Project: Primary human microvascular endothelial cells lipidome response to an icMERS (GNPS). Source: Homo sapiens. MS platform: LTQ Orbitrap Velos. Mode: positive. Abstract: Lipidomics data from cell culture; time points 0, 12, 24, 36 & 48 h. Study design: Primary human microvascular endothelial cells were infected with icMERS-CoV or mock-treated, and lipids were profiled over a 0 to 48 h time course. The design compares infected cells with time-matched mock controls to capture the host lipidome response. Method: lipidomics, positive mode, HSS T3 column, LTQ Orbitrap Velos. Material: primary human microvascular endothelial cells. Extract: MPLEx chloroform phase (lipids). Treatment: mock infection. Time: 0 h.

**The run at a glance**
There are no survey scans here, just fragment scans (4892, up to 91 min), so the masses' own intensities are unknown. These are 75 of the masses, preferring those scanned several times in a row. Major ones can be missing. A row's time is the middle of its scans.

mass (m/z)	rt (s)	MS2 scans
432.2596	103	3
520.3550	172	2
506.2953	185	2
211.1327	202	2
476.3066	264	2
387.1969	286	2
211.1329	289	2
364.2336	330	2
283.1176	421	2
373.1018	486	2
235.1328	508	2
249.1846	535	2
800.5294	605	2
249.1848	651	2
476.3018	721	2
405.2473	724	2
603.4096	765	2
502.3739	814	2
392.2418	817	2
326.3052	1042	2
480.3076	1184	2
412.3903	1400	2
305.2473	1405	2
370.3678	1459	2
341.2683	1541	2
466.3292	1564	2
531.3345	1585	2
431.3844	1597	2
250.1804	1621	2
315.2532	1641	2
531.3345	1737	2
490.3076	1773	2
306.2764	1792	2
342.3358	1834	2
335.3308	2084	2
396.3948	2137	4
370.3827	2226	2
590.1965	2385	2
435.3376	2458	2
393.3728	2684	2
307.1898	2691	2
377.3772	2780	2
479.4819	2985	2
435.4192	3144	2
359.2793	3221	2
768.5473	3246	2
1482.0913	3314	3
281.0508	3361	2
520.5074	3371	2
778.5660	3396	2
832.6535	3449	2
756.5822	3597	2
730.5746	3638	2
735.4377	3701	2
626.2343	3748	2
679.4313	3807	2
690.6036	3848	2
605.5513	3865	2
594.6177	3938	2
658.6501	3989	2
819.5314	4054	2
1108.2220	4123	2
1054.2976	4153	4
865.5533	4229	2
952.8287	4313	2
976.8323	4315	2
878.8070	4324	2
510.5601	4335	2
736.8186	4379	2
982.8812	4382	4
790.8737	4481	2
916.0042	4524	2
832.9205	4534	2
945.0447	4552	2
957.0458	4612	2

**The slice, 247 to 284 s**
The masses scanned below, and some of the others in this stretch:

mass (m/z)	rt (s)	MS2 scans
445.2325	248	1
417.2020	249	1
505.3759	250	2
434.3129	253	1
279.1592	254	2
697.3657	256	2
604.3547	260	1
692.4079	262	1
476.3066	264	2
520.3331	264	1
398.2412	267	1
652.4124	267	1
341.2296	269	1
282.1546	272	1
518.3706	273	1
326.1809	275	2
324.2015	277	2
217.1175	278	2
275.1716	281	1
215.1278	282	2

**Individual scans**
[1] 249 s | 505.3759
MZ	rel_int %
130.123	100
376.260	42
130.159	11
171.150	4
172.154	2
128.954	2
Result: Low-mass fragments fit 130.159 C8H20N+, 130.123 C7H16NO+.

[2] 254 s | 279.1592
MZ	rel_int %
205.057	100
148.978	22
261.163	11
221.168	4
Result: The ion is C16H23O4+. A better scan would help confirm this. Much of the strong signal is not assigned to this ion.

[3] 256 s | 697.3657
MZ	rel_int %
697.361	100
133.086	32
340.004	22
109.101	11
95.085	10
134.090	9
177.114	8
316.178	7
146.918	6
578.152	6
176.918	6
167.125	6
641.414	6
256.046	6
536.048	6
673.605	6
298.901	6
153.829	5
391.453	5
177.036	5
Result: Low-mass fragments fit 133.086 C6H13O3+, 109.101 C8H13+, 95.085 C7H11+. Often a marker: 133.086 (polyethylene glycol unit); isomers are possible.

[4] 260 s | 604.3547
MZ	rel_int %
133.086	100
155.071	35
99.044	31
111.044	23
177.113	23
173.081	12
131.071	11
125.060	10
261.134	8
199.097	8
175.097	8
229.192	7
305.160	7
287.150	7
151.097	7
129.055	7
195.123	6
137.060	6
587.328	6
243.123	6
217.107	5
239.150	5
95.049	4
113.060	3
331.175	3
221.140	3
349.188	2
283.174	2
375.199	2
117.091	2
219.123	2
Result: Fragment formulas: 155.071 C8H11O3+, 133.086 C6H13O3+. C26H54NO14+; most likely C26H50O14 as [M+NH4]+. No structure assigned. Estimated probability 0.78.

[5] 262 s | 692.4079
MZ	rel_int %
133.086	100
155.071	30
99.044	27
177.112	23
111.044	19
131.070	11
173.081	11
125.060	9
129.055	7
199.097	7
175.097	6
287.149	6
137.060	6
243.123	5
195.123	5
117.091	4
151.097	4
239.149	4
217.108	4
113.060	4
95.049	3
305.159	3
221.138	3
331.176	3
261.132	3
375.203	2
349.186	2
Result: Assigned ions: 155.071 C8H11O3+, 133.086 C6H13O3+. Tentative composition C30H62NO16+. Estimated probability 0.52.

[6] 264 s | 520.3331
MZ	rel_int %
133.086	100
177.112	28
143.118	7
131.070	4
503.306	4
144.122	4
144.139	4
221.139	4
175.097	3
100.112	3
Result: [M+NH4]+ of C22H46O12, probably undecaethylene glycol, OCCOCCOCCOCCOCCOCCOCCOCCOCCOCCOCCO. Estimated probability 0.86. Class: Organooxygen compounds.
Possible structures for C22H46O12 [M+NH4]+ (probability): 0.86 undecaethylene glycol, OCCOCCOCCOCCOCCOCCOCCOCCOCCOCCOCCO | 0.14 something else

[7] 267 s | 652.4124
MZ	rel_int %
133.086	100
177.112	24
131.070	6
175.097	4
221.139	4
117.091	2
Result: Fragments: 177.112 C8H17O4+, 133.086 C6H13O3+, 131.070 C6H11O3+. [M+NH4]+ of C28H58O15; probably HO-PEG14-OH, OCCOCCOCCOCCOCCOCCOCCOCCOCCOCCOCCOCCOCCOCCO or a near isomer. Estimated probability 0.79.
Possible structures for C28H58O15 [M+NH4]+ (probability): 0.41 HO-PEG14-OH, OCCOCCOCCOCCOCCOCCOCCOCCOCCOCCOCCOCCOCCOCCO | 0.59 something else

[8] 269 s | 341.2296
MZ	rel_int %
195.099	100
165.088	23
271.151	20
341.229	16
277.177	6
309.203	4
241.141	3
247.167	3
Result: Formula candidates: C17H34NaO5+, score 0.26.

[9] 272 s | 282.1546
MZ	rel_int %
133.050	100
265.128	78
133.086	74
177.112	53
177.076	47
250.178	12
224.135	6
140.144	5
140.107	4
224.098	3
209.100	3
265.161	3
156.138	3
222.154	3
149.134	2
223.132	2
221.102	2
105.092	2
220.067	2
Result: Tentatively 1,3,6,9,12,15-hexaoxacycloheptadecan-2-one, O=C1OCCOCCOCCOCCOCCO1 (C11H20O7, [M+NH4]+). Estimated probability 0.69.
Possible structures for C11H20O7 [M+NH4]+ (probability): 0.69 1,3,6,9,12,15-hexaoxacycloheptadecan-2-one, O=C1OCCOCCOCCOCCOCCO1 | 0.03 1,3,6,9,12,15-hexaoxacycloheptadecan-4-one, O=C1COCCOCCOCCOCCOCO1 | 0.28 something else

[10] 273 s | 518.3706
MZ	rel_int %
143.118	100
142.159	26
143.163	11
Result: Formula candidates: C28H48N5O4+, score 0.09. Low-mass fragments fit 143.118 C7H15N2O+, 142.159 C9H20N+.

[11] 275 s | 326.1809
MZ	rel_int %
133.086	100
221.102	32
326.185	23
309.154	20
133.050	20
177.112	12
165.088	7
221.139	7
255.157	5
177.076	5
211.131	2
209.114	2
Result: Peaks explained: 309.154 C13H25O8+, 221.139 C10H21O5+, 221.102 C9H17O6+, 177.112 C8H17O4+, 133.086 C6H13O3+, 133.050 C5H9O4+. [M+NH4]+ of C13H24O8; a weak lead is 1,3,6,9,12,15,18-heptaoxacycloicosan-2-one, O=C1OCCOCCOCCOCCOCCOCCO1 or something close to it. Estimated probability 0.51.
Possible structures for C13H24O8 [M+NH4]+ (probability): 0.41 1,3,6,9,12,15,18-heptaoxacycloicosan-2-one, O=C1OCCOCCOCCOCCOCCOCCO1 | 0.05 1,4,7,10,13,16-hexaoxacyclooctadecane-2-carboxylic acid, O=C(O)C1COCCOCCOCCOCCOCCO1 | 0.54 something else

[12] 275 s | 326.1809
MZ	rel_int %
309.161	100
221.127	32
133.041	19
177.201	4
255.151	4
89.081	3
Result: The ion is C13H28NO8+. A better scan would help confirm this. Much of the strong signal is not assigned to this ion.

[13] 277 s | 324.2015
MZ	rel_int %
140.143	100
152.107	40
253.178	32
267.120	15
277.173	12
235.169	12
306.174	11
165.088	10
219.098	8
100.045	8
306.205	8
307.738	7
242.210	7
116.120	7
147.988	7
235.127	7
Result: Low-mass fragments fit 152.107 C9H14NO+, 140.143 C9H18N+.

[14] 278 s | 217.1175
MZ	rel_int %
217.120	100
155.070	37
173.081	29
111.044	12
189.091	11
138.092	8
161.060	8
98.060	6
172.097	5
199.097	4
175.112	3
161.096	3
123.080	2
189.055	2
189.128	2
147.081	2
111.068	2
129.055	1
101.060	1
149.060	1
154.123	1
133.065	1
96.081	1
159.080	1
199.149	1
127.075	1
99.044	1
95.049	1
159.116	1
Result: Precursor loses CH3NO to 172.097. Low-mass fragments fit 172.097 C8H14NO3+, 155.070 C8H11O3+, 138.092 C8H12NO+, 111.044 C6H7O2+, 98.060 C5H8NO+.

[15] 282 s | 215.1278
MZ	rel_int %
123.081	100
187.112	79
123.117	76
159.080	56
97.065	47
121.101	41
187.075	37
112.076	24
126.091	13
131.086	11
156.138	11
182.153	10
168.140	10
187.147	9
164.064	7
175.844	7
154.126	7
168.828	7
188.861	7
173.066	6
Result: Tentative composition C11H19O4+. This spectrum alone may not be enough to confirm it. Estimated probability 0.77.
Possible structures for C11H18O4 [M+H]+ (probability): 0.17 COC1OC2(C)CC3CCCCC31OO2 | 0.83 something else

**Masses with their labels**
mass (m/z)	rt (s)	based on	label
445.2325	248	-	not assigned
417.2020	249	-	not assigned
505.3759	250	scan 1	not assigned
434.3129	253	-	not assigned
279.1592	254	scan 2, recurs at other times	probably C16H23O4+ (the spectrum may be mixed) (perhaps background, or a peak's tail)
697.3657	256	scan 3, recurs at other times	not assigned (perhaps background, or a peak's tail)
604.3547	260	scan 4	probably C26H50O14 [M+NH4]+
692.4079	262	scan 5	tentatively C30H62NO16+
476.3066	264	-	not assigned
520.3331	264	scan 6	likely undecaethylene glycol, C22H46O12 [M+NH4]+, usually a lab contaminant
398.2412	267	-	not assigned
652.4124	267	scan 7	likely HO-PEG14-OH or an isomer, C28H58O15 [M+NH4]+, usually a lab contaminant
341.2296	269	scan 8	not assigned
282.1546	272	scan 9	tentatively 1,3,6,9,12,15-hexaoxacycloheptadecan-2-one, C11H20O7 [M+NH4]+, usually a lab contaminant
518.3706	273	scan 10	not assigned
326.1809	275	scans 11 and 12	tentatively 1,3,6,9,12,15,18-heptaoxacycloicosan-2-one or an isomer, C13H24O8 [M+NH4]+, usually a lab contaminant
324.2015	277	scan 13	not assigned
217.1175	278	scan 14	not assigned
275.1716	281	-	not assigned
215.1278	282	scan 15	tentatively C11H19O4+